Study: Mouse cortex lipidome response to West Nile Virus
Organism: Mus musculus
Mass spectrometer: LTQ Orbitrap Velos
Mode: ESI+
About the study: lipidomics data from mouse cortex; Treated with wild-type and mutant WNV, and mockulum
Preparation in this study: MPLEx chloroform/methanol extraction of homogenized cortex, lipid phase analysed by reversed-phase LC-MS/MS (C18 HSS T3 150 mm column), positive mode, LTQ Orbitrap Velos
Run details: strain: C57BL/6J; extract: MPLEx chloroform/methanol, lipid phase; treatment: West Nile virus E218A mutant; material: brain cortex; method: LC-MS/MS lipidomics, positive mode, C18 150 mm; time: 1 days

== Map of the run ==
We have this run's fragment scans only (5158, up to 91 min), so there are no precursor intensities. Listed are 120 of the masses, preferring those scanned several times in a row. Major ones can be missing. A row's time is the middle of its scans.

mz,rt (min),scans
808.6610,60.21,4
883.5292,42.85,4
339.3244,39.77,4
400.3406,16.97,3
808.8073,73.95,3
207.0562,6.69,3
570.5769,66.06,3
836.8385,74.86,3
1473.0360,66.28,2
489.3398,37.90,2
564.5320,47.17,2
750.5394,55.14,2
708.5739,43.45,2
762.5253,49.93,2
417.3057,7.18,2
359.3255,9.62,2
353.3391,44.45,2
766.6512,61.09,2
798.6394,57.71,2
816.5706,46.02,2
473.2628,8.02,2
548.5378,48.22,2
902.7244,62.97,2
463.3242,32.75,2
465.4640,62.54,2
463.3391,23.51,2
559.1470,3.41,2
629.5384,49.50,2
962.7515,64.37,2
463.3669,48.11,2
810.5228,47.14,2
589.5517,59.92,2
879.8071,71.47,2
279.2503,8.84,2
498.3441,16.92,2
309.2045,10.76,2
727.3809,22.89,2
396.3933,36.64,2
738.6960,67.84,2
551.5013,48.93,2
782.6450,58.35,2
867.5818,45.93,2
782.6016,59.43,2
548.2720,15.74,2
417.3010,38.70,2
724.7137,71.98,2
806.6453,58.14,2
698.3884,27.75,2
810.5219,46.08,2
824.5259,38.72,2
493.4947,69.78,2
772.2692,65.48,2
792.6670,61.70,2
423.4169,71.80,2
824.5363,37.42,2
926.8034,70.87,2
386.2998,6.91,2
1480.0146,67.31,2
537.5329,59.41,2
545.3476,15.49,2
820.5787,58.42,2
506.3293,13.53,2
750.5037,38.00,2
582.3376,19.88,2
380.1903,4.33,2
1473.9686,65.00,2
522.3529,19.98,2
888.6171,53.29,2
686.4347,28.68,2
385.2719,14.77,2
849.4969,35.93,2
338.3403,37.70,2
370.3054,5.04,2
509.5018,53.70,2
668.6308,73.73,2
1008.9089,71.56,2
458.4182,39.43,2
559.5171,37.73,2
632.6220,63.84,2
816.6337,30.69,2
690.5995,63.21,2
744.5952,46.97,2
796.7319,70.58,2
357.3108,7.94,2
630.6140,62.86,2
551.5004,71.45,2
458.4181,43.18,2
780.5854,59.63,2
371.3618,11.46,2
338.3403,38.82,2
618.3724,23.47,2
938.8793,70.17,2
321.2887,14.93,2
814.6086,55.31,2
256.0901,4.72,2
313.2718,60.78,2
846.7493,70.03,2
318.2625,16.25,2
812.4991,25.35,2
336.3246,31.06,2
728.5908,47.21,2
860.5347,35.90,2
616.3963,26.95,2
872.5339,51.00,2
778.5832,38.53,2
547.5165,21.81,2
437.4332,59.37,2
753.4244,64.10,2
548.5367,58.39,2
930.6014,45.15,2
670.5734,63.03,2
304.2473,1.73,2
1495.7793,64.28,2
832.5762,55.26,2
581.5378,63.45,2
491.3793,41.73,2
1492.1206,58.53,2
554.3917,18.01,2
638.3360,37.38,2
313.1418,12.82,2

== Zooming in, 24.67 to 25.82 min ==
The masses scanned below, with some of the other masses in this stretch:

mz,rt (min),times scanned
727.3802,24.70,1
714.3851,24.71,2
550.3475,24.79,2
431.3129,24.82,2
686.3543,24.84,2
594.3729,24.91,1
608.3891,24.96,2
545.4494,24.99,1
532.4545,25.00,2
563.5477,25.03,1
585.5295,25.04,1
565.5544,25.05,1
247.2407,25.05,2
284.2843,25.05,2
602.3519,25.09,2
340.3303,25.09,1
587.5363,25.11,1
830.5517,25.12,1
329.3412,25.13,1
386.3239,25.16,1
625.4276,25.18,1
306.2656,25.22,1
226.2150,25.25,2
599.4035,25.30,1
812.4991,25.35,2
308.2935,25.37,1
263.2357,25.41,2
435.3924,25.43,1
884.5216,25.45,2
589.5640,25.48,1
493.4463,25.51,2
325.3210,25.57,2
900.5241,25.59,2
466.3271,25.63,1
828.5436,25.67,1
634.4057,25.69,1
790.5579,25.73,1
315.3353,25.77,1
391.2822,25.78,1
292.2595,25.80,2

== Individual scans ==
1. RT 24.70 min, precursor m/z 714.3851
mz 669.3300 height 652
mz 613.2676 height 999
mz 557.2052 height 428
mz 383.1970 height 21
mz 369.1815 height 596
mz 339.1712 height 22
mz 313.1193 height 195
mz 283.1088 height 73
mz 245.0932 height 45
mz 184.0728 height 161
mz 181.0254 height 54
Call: Precursor loses C2H7N to 669.3300. Candidate ion formulas, none certain: C30H61NNaO16+, score 0.16. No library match.

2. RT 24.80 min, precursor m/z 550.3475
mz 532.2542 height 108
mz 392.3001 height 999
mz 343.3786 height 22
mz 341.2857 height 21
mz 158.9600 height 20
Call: Tentative composition C27H53NO8P+. This scan alone may not settle the call.

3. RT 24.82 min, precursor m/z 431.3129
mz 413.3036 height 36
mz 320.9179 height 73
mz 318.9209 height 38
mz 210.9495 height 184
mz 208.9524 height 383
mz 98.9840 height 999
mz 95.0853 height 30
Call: Tentative composition C27H43O4+. This spectrum alone may not be enough to confirm it. Much of the strong signal is not assigned to this ion.

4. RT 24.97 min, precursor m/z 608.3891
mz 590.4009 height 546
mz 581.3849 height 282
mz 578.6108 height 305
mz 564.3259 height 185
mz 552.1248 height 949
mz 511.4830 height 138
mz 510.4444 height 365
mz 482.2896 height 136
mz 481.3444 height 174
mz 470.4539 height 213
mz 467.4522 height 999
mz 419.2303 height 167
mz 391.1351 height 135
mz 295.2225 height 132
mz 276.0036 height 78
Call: Tentative composition C30H59NO9P+. This scan alone may not settle the call.

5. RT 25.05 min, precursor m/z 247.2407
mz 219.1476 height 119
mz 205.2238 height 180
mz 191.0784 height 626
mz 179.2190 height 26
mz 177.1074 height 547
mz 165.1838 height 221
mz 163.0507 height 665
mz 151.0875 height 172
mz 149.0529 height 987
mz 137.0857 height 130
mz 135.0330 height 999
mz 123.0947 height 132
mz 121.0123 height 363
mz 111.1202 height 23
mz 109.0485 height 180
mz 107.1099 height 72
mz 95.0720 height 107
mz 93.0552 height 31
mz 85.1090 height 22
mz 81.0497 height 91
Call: The ion is C18H31+. This scan alone may not settle the call. Much of the strong signal is not assigned to this ion.

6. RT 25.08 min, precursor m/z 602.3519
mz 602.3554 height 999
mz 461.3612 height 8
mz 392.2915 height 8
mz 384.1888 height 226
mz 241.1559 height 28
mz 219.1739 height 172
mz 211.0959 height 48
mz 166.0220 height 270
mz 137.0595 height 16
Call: Likely Cn1c(=O)n(Cc2cc(C(C)(C)C)c(O)c(C(C)(C)C)c2)c(=O)n(Cc2cc(C(C)(C)C)c(O)c(C(C)(C)C)c2)c1=O (C34H49N3O5, [M+Na]+). Likely class: Benzene and substituted derivatives.
Possible structures for C34H49N3O5 [M+Na]+ (probability):
- Cn1c(=O)n(Cc2cc(C(C)(C)C)c(O)c(C(C)(C)C)c2)c(=O)n(Cc2cc(C(C)(C)C)c(O)c(C(C)(C)C)c2)c1=O: 0.77
- not listed: 0.23
Peak formulas, by exact mass:
- 137.0595 C8H9O2+
- 166.0220 C4H5N3NaO3+
- 211.0959 C11H15O4+
- 219.1739 C15H23O+ from *Cc1cc(C(C)(C)C)c(O)c(C(C)(C)C)c1
- 241.1559 C15H22NaO+
- 384.1888 C19H27N3NaO4+
- 602.3554 C34H49N3NaO5+ precursor

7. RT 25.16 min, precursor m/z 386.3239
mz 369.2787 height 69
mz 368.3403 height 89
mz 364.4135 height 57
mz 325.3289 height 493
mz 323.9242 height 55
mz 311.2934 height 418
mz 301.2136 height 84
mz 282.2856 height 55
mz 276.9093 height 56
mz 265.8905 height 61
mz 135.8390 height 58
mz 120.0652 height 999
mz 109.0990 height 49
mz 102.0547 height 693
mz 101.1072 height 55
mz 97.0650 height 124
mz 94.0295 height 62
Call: The ion is C22H44NO4+.
Peak formulas, by exact mass:
- 94.0295 C5H4NO+
- 97.0650 C6H9O+
- 102.0547 C4H8NO2+
- 120.0652 C4H10NO3+
- 311.2934 C20H39O2+ loss of C2H5NO2

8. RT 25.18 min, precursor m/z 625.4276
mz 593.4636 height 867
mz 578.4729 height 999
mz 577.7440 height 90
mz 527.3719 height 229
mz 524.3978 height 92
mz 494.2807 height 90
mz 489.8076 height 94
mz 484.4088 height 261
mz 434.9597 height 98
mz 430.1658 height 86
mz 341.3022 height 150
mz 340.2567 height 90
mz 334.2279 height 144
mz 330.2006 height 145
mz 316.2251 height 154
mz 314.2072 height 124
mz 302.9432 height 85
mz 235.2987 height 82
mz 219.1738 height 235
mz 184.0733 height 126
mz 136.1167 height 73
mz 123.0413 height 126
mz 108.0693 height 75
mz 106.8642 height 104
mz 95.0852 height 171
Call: Precursor loses C2H8NO4P to 484.4088. Small ions: 95.0852 C7H11+. No formula scored well. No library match.

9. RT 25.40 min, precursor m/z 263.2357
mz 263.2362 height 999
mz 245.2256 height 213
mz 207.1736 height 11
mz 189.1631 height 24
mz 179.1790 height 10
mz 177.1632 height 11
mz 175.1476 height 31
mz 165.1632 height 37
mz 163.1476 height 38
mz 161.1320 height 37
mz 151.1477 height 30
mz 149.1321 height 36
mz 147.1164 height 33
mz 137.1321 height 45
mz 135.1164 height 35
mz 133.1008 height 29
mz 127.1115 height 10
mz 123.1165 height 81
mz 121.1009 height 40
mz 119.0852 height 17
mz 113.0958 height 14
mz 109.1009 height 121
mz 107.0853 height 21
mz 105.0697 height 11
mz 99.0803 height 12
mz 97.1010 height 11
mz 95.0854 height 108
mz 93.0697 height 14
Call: Likely the lipid FA 18:2 (C18H32O2, [M+H-H2O]+).
Peak formulas, by exact mass:
- 93.0697 C7H9+
- 95.0854 C7H11+
- 97.1010 C7H13+
- 99.0803 C6H11O+
- 105.0697 C8H9+
- 107.0853 C8H11+
- 109.1009 C8H13+
- 113.0958 C7H13O+
- 119.0852 C9H11+
- 121.1009 C9H13+
- 123.1165 C9H15+
- 127.1115 C8H15O+
- 133.1008 C10H13+
- 135.1164 C10H15+
- 137.1321 C10H17+
- 147.1164 C11H15+
- 149.1321 C11H17+
- 151.1477 C11H19+
- 161.1320 C12H17+
- 163.1476 C12H19+
- 165.1632 C12H21+ loss of C6H10O
- 175.1476 C13H19+ loss of C5H12O
- 177.1632 C13H21+ loss of C5H10O
- 179.1790 C13H23+ loss of C5H8O
- 189.1631 C14H21+ loss of C4H10O
- 207.1736 C14H23O+ loss of C4H8
- 245.2256 C18H29+ loss of H2O
- 263.2362 C18H31O+ precursor

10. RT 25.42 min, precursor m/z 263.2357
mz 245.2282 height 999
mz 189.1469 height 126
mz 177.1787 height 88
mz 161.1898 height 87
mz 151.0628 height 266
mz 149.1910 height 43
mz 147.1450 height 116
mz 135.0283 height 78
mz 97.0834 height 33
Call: The ion is C18H31O+. This scan alone may not settle the call.

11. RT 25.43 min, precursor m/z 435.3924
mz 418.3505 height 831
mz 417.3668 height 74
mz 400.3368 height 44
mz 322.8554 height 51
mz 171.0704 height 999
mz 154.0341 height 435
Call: Tentative composition C27H51N2O2+. This scan alone may not settle the call. Much of the strong signal is not assigned to this ion.

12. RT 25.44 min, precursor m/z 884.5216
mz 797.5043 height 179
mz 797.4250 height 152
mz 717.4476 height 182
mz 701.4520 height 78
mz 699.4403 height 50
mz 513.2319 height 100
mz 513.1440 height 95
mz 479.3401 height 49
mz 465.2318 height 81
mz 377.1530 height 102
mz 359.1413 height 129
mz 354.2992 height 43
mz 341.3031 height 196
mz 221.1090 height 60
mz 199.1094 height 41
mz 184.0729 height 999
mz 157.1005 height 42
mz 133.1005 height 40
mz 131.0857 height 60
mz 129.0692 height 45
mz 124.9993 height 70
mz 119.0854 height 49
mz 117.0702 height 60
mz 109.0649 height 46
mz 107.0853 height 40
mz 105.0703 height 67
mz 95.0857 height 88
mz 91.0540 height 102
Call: Tentative composition C46H79NO13P+.
Peak formulas, by exact mass:
- 91.0540 C7H7+
- 95.0857 C7H11+
- 105.0703 C8H9+
- 107.0853 C8H11+
- 109.0649 C7H9O+
- 117.0702 C9H9+
- 119.0854 C9H11+
- 124.9993 C2H6O4P+
- 129.0692 C10H9+
- 131.0857 C10H11+
- 157.1005 C12H13+
- 184.0729 C5H15NO4P+
- 199.1094 C7H20O4P+
- 341.3031 C21H41O3+
- 354.2992 C21H40NO3+
- 377.1530 C27H21O2+
- 699.4403 C34H68O12P+
- 701.4520 C41H66O7P+
- 717.4476 C41H66O8P+
- 797.4250 C41H66O13P+ loss of C5H13N

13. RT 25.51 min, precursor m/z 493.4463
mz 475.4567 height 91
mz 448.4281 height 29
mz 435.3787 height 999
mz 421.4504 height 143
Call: Candidate ion formulas, none certain: C29H57N4O2+, score 0.16. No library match.

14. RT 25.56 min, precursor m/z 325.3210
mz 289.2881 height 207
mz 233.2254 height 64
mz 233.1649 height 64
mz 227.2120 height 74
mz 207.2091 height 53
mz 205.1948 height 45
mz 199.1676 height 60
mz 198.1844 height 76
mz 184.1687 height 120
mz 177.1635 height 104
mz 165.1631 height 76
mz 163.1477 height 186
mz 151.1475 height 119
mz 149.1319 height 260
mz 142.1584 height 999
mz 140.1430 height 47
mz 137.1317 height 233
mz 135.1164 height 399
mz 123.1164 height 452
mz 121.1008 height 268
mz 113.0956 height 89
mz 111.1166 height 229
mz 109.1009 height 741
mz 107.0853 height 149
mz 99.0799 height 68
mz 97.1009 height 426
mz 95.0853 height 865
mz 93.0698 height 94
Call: Small ions: 165.1631 C12H21+, 151.1475 C11H19+, 142.1584 C9H20N+, 137.1317 C10H17+, 123.1164 C9H15+, 121.1008 C9H13+, 111.1166 C8H15+, 109.1009 C8H13+, 107.0853 C8H11+, 97.1009 C7H13+, 95.0853 C7H11+, 93.0698 C7H9+. Candidate ion formulas, none certain: C20H41N2O+, score 0.33. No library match.

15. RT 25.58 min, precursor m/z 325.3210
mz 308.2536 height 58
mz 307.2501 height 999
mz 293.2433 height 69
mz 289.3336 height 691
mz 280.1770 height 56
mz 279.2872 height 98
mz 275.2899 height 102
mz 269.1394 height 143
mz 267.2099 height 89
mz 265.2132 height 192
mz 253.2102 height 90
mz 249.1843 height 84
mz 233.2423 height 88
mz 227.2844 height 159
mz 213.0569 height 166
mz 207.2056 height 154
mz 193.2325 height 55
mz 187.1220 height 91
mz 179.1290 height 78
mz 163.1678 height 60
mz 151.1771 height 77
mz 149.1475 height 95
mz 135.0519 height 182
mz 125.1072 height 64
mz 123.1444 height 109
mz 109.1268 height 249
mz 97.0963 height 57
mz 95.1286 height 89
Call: Tentative composition C20H41N2O+. This scan alone may not settle the call.

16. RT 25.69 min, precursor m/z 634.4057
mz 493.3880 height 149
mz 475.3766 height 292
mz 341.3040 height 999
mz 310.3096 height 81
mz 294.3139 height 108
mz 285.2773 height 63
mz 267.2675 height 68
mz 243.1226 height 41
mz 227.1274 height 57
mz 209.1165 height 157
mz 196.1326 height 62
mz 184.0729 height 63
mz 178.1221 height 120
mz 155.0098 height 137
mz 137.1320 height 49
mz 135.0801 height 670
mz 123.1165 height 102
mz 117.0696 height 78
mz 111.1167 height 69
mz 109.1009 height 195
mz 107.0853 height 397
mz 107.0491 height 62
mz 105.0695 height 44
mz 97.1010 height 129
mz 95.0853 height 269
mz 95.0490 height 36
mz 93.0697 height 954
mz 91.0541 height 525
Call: The ion is C32H61NO9P+. Likely class: Glycerophospholipids.
Peak formulas, by exact mass:
- 91.0541 C7H7+
- 93.0697 C7H9+
- 95.0853 C7H11+
- 97.1010 C7H13+
- 105.0695 C8H9+
- 107.0491 C7H7O+
- 107.0853 C8H11+
- 109.1009 C8H13+
- 111.1167 C8H15+
- 117.0696 C9H9+
- 123.1165 C9H15+
- 135.0801 C9H11O+
- 137.1320 C10H17+
- 155.0098 C3H8O5P+
- 178.1221 C11H16NO+
- 184.0729 C5H15NO4P+
- 196.1326 C11H18NO2+
- 209.1165 C12H17O3+
- 227.1274 C12H19O4+
- 243.1226 C12H19O5+
- 267.2675 C18H35O+
- 285.2773 C18H37O2+
- 294.3139 C20H40N+
- 310.3096 C20H40NO+
- 341.3040 C21H41O3+
- 475.3766 C30H51O4+
- 493.3880 C30H53O5+

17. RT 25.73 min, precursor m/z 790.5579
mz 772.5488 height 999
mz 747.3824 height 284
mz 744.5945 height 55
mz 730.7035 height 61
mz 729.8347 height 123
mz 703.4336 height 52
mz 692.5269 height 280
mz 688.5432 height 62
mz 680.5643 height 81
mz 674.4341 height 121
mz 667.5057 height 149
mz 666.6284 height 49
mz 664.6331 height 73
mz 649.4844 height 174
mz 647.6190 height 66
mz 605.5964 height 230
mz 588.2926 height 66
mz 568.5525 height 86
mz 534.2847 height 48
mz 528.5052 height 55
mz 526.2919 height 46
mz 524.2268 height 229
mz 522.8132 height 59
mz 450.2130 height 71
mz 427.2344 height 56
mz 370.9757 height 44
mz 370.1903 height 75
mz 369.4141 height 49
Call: Tentative composition C49H76NO7+.
Peak formulas, by exact mass:
- 534.2847 C32H40NO6+
- 649.4844 C42H65O5+
- 667.5057 C46H67O3+
- 692.5269 C44H70NO5+ loss of C5H6O2
- 772.5488 C49H74NO6+ loss of H2O

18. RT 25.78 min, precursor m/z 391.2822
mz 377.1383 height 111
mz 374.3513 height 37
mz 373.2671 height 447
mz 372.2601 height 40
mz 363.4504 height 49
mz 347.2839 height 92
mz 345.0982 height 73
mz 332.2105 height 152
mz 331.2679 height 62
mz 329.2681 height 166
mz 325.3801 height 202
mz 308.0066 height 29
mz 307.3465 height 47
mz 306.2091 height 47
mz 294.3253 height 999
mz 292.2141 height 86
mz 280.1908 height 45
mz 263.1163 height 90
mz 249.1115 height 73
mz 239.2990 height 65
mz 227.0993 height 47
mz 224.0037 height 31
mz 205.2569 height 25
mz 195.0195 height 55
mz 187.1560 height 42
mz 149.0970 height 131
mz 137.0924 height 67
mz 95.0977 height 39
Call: Tentative composition C24H39O4+.

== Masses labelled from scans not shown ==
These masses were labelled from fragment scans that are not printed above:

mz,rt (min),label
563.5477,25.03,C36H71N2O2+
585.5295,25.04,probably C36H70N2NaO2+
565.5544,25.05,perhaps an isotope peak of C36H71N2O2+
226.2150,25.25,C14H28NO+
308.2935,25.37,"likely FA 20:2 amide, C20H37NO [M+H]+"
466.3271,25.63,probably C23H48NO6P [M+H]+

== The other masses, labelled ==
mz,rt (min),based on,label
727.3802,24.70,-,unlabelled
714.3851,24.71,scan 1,unlabelled
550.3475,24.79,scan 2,tentatively C27H53NO8P+
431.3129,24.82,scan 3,tentatively C27H43O4+ (the spectrum may be mixed)
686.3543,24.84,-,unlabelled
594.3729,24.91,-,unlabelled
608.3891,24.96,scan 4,tentatively C30H59NO9P+
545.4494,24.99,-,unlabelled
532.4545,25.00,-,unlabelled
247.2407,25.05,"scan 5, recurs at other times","probably C18H31+ (the spectrum may be mixed) (perhaps background, or a peak's tail)"
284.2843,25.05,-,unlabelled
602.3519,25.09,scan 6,"likely Cn1c(=O)n(Cc2cc(C(C)(C)C)c(O)c(C(C)(C)C)c2)c(=O)n(Cc2cc(C(C)(C)C)c(O)c(C(C)(C)C)c2)c1=O, C34H49N3O5 [M+Na]+, usually a lab contaminant"
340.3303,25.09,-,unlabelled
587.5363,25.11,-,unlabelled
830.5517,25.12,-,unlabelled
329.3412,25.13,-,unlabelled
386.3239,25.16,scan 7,C22H44NO4+
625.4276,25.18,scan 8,unlabelled
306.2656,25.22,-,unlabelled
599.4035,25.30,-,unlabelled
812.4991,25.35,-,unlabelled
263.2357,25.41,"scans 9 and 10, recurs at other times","likely FA 18:2, C18H32O2 [M+H-H2O]+ (perhaps background, or a peak's tail)"
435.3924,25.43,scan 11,tentatively C27H51N2O2+ (the spectrum may be mixed)
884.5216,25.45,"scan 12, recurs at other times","tentatively C46H79NO13P+ (perhaps background, or a peak's tail)"
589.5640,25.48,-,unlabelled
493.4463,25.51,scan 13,unlabelled
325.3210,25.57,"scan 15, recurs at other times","tentatively C20H41N2O+ (perhaps background, or a peak's tail)"
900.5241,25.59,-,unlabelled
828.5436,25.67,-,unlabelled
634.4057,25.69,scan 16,C32H61NO9P+
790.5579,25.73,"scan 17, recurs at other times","tentatively C49H76NO7+ (perhaps background, or a peak's tail)"
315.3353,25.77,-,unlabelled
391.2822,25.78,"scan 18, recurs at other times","tentatively C24H39O4+ (perhaps background, or a peak's tail)"
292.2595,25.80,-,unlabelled